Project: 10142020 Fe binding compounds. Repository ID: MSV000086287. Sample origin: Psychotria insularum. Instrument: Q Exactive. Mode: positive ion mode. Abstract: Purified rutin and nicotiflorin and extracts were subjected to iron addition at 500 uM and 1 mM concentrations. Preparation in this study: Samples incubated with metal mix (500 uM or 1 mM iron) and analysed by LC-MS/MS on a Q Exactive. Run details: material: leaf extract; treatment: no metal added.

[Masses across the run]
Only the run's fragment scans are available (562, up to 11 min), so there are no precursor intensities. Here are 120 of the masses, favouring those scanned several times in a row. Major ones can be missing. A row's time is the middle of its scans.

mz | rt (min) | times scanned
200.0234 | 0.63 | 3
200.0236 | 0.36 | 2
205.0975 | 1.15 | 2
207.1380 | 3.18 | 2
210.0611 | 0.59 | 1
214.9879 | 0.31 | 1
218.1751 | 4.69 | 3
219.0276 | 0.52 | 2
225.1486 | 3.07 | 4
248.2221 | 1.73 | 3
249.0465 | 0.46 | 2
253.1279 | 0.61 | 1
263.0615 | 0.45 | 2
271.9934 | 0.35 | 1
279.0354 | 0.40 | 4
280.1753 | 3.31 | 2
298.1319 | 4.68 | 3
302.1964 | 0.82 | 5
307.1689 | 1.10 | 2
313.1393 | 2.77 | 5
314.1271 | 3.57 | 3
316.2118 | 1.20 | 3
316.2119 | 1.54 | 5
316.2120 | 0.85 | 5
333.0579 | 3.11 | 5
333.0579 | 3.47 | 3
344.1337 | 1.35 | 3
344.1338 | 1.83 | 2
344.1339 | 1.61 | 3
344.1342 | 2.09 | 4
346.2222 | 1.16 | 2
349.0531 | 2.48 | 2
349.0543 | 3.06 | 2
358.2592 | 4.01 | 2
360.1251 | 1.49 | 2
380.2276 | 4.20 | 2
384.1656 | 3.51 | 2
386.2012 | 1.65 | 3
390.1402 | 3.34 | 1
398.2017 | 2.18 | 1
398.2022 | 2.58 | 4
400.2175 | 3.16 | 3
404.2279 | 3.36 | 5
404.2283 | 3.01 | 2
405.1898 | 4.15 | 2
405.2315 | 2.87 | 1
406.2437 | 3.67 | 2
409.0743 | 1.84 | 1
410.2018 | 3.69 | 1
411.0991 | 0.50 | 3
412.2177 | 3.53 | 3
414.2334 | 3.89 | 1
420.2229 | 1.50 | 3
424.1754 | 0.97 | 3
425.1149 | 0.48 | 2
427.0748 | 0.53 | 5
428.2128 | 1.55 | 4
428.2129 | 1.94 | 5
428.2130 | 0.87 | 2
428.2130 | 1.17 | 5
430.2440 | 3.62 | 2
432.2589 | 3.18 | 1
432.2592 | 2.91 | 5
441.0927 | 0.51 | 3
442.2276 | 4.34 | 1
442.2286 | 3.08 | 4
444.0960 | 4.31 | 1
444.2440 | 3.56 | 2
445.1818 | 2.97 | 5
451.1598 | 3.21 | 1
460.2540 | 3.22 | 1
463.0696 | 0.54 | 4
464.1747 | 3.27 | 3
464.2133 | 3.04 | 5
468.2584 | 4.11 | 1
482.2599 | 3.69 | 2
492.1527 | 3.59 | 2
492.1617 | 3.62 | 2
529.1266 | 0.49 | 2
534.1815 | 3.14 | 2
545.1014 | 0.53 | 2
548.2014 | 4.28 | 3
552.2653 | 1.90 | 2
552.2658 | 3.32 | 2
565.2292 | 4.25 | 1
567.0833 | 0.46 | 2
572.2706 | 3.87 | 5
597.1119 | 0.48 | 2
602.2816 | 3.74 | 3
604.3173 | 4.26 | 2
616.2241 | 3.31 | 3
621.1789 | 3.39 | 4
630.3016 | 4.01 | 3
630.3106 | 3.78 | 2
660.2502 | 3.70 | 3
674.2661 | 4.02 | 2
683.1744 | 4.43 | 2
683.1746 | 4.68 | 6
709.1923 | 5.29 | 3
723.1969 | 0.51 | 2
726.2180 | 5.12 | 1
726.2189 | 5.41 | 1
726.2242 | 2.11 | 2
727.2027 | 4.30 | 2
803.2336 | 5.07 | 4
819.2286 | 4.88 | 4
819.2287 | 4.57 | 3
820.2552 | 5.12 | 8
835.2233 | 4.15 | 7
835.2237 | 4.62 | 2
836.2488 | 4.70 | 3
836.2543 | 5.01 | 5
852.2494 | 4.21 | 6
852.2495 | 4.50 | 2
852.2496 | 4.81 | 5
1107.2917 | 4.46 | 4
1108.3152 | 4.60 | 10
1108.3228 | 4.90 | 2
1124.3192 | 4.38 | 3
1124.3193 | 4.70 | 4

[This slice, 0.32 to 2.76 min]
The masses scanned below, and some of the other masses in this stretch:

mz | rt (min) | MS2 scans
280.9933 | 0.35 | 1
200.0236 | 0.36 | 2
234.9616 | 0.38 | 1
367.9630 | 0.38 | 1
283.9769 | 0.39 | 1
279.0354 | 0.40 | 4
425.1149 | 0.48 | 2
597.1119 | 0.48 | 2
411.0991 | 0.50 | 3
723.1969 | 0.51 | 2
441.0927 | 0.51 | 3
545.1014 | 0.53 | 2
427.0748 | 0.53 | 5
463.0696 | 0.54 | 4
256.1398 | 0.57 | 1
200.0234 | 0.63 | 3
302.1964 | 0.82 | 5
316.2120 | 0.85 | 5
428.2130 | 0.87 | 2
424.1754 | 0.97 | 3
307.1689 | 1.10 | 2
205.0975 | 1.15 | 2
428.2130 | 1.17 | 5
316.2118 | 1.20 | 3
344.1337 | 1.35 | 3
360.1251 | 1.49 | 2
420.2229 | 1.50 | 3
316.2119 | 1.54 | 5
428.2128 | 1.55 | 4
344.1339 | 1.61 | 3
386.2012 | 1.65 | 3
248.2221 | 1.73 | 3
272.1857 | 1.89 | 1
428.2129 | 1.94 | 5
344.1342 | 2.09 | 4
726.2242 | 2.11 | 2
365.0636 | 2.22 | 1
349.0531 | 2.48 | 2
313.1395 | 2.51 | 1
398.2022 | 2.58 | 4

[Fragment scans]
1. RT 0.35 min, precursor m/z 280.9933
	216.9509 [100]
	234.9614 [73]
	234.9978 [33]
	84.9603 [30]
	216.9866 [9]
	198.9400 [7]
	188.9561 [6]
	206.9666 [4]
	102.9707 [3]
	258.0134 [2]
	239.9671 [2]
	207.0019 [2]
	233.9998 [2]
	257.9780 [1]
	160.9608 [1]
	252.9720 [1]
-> Reads as inorganic or metal-containing ion. (p = 0.80)

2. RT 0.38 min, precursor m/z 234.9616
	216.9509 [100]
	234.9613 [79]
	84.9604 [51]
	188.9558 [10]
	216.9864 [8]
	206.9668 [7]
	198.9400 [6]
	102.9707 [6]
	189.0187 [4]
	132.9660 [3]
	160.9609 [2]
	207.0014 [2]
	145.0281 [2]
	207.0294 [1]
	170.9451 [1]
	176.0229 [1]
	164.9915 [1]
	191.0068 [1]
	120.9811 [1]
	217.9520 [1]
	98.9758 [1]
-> Reads as inorganic or metal-containing ion. (p = 0.80)

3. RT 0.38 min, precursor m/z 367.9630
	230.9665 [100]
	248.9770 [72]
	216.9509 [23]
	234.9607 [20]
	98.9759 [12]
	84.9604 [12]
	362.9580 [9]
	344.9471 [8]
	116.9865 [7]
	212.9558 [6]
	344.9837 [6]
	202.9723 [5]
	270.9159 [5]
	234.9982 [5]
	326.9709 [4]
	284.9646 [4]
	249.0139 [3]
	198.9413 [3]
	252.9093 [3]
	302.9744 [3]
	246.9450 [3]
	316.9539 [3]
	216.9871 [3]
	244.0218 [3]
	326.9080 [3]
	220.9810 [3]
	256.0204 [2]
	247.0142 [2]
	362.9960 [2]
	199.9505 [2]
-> Reads as inorganic or metal-containing ion. (p = 0.65)

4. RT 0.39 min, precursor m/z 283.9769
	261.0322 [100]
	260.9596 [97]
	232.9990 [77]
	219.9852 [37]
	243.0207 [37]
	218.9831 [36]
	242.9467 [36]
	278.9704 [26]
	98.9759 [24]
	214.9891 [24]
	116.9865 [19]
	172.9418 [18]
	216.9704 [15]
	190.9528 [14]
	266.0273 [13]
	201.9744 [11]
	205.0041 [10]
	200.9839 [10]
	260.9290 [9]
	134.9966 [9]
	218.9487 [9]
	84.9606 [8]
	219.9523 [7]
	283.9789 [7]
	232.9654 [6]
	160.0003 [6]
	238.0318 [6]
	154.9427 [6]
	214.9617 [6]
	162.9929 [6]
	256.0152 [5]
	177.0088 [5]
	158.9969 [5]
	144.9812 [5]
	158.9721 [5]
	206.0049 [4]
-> Reads as metal adduct ion. (p = 0.58)

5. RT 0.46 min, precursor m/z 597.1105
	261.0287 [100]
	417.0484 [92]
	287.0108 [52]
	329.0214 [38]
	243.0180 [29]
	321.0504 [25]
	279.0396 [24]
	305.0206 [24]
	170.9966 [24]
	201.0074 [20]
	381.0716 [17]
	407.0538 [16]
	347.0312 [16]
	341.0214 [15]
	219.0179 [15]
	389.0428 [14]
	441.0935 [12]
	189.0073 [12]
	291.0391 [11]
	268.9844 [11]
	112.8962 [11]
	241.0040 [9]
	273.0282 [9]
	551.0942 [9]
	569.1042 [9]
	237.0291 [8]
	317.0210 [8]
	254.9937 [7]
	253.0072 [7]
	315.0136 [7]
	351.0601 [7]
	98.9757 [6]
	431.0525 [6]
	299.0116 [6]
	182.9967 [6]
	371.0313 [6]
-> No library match. No formula scored well. Losses from the precursor: C6H12O6 to 417.0484.

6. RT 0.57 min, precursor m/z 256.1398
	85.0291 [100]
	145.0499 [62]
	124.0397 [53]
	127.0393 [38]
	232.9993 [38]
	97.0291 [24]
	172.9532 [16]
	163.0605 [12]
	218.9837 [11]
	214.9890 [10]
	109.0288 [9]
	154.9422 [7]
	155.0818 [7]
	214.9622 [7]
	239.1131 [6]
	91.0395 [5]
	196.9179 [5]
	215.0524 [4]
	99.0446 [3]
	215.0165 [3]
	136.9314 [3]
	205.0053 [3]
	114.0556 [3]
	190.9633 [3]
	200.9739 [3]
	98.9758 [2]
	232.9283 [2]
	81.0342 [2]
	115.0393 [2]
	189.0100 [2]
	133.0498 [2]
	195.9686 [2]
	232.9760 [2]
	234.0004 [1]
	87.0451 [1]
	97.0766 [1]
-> Best ion formula, uncertain: C9H22NO7+. (p = 0.53).
Peak assignments: 239.1131: C9H19O7+ loss of NH3 | 163.0605: C6H11O5+ | 145.0499: C6H9O4+ | 127.0393: C6H7O3+ | 124.0397: C6H6NO2+ | 109.0288: C6H5O2+ | 97.0291: C5H5O2+ | 91.0395: C3H7O3+ | 85.0291: C4H5O2+
Chance of each structure for C9H18O7 [M+NH4]+: 2-Hydroxypropyl beta-D-glucopyranoside, CC(O)COC1OC(CO)C(O)C(O)C1O: 21% | 2-(hydroxymethyl)-6-(2-methoxyethoxy)oxane-3,4,5-triol, COCCOC1OC(CO)C(O)C(O)C1O: 5% | none of these: 74%

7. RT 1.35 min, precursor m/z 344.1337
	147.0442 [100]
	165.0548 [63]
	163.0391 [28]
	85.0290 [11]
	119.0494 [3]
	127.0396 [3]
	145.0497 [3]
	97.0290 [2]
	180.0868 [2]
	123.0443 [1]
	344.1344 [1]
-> [M+NH4]+ of C15H18O8; a weak lead is Coumaroyl Hexoside, O=C(C=Cc1ccc(O)cc1)OC1OC(CO)C(O)C(O)C1O or something close to it. (p = 0.56). Likely class: Cinnamic acids and derivatives.
Peak assignments: 344.1344: C15H22NO8+ (precursor) | 165.0548: C9H9O3+ | 163.0391: C9H7O3+ | 147.0442: C9H7O2+ | 85.0290: C4H5O2+

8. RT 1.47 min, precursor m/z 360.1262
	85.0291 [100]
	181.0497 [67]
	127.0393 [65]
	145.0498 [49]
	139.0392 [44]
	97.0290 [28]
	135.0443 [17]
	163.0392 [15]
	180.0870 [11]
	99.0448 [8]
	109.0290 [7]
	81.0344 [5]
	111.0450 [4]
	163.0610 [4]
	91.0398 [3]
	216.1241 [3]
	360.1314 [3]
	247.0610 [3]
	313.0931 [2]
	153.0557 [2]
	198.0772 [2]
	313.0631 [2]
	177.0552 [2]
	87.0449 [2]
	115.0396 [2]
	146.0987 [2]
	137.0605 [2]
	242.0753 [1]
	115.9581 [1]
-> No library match. Tentative formulas, best first: C19H19FNO5+ 0.18; C13H23NNaO9+ 0.10. Fragments with one fitting formula: 127.0393 C6H7O3+, 109.0290 C6H5O2+, 99.0448 C5H7O2+, 97.0290 C5H5O2+, 85.0291 C4H5O2+.

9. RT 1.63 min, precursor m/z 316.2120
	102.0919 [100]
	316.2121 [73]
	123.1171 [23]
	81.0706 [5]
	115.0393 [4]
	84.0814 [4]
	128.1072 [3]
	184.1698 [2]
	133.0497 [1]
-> C16H30NO5+; most likely C16H29NO5 as [M+H]+. No structure assigned. (p = 0.91). Likely class: Fatty Acyls.
Peak assignments: 316.2121: C16H30NO5+ (precursor) | 123.1171: C9H15+ | 115.0393: C5H7O3+ | 102.0919: C5H12NO+ | 81.0706: C6H9+
Chance of each structure for C16H29NO5 [M+H]+: COC(=O)CCC(=O)OCCN1C(C)(C)CC(O)CC1(C)C: 11% | CC1(C)CC(OC(=O)CCCC(=O)O)CC(C)(C)N1CCO (in silico): 3% | COC(=O)CCC(=O)OC1CC(C)(C)N(CCO)C(C)(C)C1 (in silico): 3% | none of these: 83%

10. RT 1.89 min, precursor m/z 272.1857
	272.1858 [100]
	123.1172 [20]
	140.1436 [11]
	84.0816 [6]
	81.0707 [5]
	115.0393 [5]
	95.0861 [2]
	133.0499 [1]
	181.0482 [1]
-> Composition C14H26NO4+; not identified further. (p = 1.00).
Peak assignments: 272.1858: C14H26NO4+ (precursor) | 140.1436: C9H18N+ | 133.0499: C5H9O4+ | 123.1172: C9H15+ | 115.0393: C5H7O3+ | 95.0861: C7H11+ | 84.0816: C5H10N+ | 81.0707: C6H9+

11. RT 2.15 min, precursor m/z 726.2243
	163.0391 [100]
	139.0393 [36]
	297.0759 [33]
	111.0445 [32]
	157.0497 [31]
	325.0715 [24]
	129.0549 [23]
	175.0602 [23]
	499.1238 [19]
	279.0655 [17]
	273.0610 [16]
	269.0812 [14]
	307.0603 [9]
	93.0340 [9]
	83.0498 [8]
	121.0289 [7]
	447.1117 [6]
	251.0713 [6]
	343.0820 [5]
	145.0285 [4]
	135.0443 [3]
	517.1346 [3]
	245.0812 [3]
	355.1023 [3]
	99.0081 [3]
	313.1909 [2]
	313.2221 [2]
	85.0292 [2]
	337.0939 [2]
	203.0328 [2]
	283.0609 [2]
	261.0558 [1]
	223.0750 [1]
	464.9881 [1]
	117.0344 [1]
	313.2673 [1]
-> C32H40NO18+; most likely C32H36O18 as [M+NH4]+. No structure assigned. (p = 0.92).
Peak assignments: 499.1238: C25H23O11+ | 343.0820: C18H15O7+ | 325.0715: C18H13O6+ | 307.0603: C18H11O5+ | 297.0759: C17H13O5+ | 279.0655: C17H11O4+ | 273.0610: C11H13O8+ | 269.0812: C16H13O4+ | 251.0713: C16H11O3+ | 175.0602: C7H11O5+ | 163.0391: C9H7O3+ | 157.0497: C7H9O4+ | 139.0393: C7H7O3+ | 129.0549: C6H9O3+ | 121.0289: C7H5O2+ | 111.0445: C6H7O2+ | 93.0340: C6H5O+ | 83.0498: C5H7O+
Chance of each structure for C32H36O18 [M+NH4]+: O=C(OC1CC(O)(C(=O)O)CC(O)C1O)C1C(C(=O)OC2CC(O)(C(=O)O)CC(O)C2O)C(c2ccc(O)c(O)c2)C1c1ccc(O)c(O)c1: 17% | none of these: 83%

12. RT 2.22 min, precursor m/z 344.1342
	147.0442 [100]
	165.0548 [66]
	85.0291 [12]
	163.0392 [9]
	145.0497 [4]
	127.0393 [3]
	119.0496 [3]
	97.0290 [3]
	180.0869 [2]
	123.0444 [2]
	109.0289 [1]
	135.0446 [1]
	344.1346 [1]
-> C15H22NO8+; most likely C15H18O8 as [M+NH4]+. No structure assigned. (p = 1.00). Likely class: Organooxygen compounds.
Peak assignments: 344.1346: C15H22NO8+ (precursor) | 165.0548: C9H9O3+ | 163.0392: C9H7O3+ | 147.0442: C9H7O2+ | 85.0291: C4H5O2+

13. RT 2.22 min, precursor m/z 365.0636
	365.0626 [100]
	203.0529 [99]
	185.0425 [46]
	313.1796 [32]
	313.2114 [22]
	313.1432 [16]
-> Composition C15H18KO8+; not identified further. This ion alone may not settle the call.

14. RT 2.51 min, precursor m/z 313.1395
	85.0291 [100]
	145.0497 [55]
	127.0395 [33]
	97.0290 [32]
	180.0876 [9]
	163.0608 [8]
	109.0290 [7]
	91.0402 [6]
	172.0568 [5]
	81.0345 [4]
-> [M+NH4]+ of C14H17NO6; probably Prulaurasin, N#CC(OC1OC(CO)C(O)C(O)C1O)c1ccccc1 or a near isomer. (p = 0.84). Likely class: Organooxygen compounds.
Peak assignments: 180.0876: C6H14NO5+ | 163.0608: C6H11O5+ | 145.0497: C6H9O4+ | 127.0395: C6H7O3+ | 109.0290: C6H5O2+ | 97.0290: C5H5O2+ | 91.0402: C3H7O3+ | 85.0291: C4H5O2+ | 81.0345: C5H5O+

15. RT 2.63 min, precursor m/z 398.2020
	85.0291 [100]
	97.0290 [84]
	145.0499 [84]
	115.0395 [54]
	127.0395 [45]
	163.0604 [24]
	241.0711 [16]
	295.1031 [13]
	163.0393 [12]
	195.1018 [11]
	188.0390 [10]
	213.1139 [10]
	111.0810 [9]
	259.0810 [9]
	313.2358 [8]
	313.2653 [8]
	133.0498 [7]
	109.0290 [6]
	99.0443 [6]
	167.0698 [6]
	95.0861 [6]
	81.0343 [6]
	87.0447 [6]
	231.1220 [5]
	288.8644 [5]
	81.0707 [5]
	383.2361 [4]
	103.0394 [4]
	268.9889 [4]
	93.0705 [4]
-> [M+NH4]+ of C16H28O10; a weak lead is C=C(C)CCOC1OC(COC2OCC(O)C(O)C2O)C(O)C(O)C1O or something close to it. (p = 0.52). Likely class: Fatty Acyls.
Peak assignments: 295.1031: C11H19O9+ | 213.1139: C11H17O4+ | 195.1018: C11H15O3+ | 163.0604: C6H11O5+ | 163.0393: C9H7O3+ | 145.0499: C6H9O4+ | 133.0498: C5H9O4+ | 127.0395: C6H7O3+ | 115.0395: C5H7O3+ | 111.0810: C7H11O+ | 109.0290: C6H5O2+ | 103.0394: C4H7O3+ | 99.0443: C5H7O2+ | 97.0290: C5H5O2+ | 95.0861: C7H11+ | 93.0705: C7H9+ | 87.0447: C4H7O2+ | 85.0291: C4H5O2+ | 81.0707: C6H9+ | 81.0343: C5H5O+
Chance of each structure for C16H28O10 [M+NH4]+: C=C(C)CCOC1OC(COC2OCC(O)C(O)C2O)C(O)C(O)C1O: 8% | C=C(C)CCOC1OC(COC2OC(CO)C(O)C2O)C(O)C(O)C1O: 5% | CCC=CCOC1OC(COC2OCC(O)C(O)C2O)C(O)C(O)C1O: 5% | none of these: 82%

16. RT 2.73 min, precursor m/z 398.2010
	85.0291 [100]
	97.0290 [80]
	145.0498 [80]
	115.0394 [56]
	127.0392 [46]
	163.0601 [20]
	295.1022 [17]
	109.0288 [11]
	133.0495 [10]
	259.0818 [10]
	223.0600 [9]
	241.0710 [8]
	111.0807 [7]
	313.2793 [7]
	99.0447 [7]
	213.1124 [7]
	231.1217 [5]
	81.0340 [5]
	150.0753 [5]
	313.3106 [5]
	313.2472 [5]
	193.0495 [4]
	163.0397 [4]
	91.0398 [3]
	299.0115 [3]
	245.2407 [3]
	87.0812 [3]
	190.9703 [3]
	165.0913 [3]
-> [M+NH4]+ of C16H28O10; a weak lead is C=C(C)CCOC1OC(COC2OCC(O)C(O)C2O)C(O)C(O)C1O or something close to it. (p = 0.52). Likely class: Fatty Acyls.
Peak assignments: 295.1022: C11H19O9+ | 213.1124: C11H17O4+ | 163.0601: C6H11O5+ | 145.0498: C6H9O4+ | 133.0495: C5H9O4+ | 127.0392: C6H7O3+ | 115.0394: C5H7O3+ | 111.0807: C7H11O+ | 109.0288: C6H5O2+ | 99.0447: C5H7O2+ | 97.0290: C5H5O2+ | 85.0291: C4H5O2+ | 81.0340: C5H5O+
Chance of each structure for C16H28O10 [M+NH4]+: C=C(C)CCOC1OC(COC2OCC(O)C(O)C2O)C(O)C(O)C1O: 8% | C=C(C)CCOC1OC(COC2OC(CO)C(O)C2O)C(O)C(O)C1O: 5% | CCC=CCOC1OC(COC2OCC(O)C(O)C2O)C(O)C(O)C1O: 5% | none of these: 82%

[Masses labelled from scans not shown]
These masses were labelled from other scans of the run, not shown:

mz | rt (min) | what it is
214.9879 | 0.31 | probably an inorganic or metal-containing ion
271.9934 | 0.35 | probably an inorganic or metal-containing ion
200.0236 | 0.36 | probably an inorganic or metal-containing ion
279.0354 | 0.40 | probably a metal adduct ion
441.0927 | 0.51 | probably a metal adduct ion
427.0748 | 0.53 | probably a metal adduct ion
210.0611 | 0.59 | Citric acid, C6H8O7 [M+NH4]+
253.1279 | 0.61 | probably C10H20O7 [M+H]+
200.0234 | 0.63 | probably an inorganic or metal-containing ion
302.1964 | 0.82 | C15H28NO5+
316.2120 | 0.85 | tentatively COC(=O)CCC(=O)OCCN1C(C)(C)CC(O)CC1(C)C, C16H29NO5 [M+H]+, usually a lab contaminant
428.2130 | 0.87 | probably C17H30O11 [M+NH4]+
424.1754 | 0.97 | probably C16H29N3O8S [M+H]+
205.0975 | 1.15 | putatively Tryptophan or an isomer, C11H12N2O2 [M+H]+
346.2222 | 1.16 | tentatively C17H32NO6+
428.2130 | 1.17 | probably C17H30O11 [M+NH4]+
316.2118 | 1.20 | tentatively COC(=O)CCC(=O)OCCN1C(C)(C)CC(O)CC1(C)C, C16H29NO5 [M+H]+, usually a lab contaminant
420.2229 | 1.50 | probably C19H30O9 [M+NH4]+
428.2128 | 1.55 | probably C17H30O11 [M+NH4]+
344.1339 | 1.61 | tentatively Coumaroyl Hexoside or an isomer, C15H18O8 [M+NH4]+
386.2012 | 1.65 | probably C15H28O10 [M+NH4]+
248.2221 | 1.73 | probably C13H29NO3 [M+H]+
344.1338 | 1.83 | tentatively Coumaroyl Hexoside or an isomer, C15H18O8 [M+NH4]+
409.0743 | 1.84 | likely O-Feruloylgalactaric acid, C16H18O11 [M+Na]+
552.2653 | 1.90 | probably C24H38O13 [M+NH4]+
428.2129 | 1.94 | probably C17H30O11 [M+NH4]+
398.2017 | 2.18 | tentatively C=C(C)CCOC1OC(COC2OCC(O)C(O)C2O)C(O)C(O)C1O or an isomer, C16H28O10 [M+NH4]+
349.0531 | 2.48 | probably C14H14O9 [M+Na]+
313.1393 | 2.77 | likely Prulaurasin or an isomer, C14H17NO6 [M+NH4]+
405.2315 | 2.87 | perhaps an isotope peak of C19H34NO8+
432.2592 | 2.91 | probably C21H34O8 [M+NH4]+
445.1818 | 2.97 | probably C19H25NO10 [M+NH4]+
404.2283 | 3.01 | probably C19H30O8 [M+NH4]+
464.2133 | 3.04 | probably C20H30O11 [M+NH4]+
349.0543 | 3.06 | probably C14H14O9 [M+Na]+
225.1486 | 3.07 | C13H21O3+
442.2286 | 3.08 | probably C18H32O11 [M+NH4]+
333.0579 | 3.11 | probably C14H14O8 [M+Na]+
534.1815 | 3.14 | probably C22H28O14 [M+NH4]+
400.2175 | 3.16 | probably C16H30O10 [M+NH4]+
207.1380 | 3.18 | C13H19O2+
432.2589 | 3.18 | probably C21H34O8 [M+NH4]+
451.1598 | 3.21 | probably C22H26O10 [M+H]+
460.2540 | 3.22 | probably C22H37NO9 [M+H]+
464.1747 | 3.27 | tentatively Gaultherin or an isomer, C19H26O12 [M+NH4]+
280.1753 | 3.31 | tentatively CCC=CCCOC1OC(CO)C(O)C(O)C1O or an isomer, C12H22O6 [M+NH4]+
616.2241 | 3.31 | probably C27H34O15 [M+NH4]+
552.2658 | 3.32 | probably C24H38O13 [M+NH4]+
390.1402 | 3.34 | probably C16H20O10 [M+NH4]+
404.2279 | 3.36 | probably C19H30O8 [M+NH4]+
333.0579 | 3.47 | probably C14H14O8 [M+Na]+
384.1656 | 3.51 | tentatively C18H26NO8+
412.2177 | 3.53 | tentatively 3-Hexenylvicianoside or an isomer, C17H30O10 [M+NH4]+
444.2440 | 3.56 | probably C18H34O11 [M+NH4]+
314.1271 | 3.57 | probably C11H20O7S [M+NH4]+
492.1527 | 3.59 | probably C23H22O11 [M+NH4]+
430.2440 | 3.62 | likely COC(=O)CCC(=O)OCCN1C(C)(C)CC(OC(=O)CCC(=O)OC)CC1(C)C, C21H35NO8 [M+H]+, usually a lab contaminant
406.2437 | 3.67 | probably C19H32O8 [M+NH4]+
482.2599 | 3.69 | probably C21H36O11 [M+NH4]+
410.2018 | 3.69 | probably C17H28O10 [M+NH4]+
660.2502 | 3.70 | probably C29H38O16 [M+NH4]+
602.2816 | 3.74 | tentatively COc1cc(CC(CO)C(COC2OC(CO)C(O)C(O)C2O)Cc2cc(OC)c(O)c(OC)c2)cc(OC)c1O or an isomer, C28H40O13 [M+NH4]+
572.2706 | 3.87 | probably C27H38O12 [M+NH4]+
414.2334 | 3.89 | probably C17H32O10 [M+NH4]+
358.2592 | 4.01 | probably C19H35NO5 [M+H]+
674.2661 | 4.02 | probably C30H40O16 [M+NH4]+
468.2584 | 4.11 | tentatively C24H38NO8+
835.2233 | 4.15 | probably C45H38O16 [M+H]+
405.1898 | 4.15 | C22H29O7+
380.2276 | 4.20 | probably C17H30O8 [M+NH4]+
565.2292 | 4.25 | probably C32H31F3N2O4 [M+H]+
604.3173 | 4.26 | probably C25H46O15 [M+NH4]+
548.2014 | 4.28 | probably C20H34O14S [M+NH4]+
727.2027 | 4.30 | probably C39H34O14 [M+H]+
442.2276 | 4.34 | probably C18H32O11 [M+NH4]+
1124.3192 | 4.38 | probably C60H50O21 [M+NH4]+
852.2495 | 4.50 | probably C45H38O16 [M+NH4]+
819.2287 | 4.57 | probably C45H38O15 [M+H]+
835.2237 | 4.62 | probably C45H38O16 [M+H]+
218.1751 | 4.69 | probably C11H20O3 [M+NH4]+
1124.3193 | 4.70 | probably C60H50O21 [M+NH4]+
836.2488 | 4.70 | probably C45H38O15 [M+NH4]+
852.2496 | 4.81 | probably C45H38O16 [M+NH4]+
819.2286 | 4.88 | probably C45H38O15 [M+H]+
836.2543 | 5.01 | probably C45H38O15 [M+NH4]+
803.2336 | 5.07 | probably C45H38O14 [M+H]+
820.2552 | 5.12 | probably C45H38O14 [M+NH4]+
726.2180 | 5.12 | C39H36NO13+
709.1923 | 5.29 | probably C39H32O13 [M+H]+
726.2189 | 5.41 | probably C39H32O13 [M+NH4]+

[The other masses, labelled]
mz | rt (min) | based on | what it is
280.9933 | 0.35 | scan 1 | probably an inorganic or metal-containing ion
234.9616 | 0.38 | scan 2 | probably an inorganic or metal-containing ion
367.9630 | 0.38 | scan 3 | probably an inorganic or metal-containing ion
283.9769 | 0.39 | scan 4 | probably a metal adduct ion
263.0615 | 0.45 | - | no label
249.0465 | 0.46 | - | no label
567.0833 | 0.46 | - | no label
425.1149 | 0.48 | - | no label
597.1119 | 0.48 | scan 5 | no label
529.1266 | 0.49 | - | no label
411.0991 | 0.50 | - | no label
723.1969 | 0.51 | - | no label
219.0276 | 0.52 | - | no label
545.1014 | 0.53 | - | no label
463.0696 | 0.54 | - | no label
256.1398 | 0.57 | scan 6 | tentatively C9H22NO7+
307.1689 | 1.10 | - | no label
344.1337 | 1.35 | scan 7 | tentatively Coumaroyl Hexoside or an isomer, C15H18O8 [M+NH4]+
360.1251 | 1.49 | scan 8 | no label
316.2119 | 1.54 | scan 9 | probably C16H29NO5 [M+H]+
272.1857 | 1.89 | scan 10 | C14H26NO4+
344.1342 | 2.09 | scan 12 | probably C15H18O8 [M+NH4]+
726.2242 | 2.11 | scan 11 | probably C32H36O18 [M+NH4]+
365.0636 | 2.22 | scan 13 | probably C15H18KO8+
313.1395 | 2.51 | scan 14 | likely Prulaurasin or an isomer, C14H17NO6 [M+NH4]+
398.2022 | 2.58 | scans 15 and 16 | tentatively C=C(C)CCOC1OC(COC2OCC(O)C(O)C2O)C(O)C(O)C1O or an isomer, C16H28O10 [M+NH4]+
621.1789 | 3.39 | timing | probably [M+Na]+ of the molecule that gives 616.2241 (C27H34O15)
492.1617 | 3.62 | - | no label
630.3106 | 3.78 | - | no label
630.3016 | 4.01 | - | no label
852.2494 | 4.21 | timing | probably [M+NH4]+ of the molecule that gives 835.2233 (C45H38O16)
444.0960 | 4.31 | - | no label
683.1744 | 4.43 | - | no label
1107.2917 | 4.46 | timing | probably [M+H]+ of the molecule that gives 1124.3192 (C60H50O21)
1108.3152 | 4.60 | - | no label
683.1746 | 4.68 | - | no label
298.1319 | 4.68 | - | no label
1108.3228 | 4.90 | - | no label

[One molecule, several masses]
- At 3.31 min, 2 masses probably come from one molecule, C27H34O15: 616.2241 [M+NH4]+ and 621.1789 [M+Na]+.
- At 4.15 min, 2 masses probably come from one molecule, C45H38O16: 835.2233 [M+H]+ and 852.2494 [M+NH4]+.
- At 4.38 min, 2 masses probably come from one molecule, C60H50O21: 1124.3192 [M+NH4]+ and 1107.2917 [M+H]+.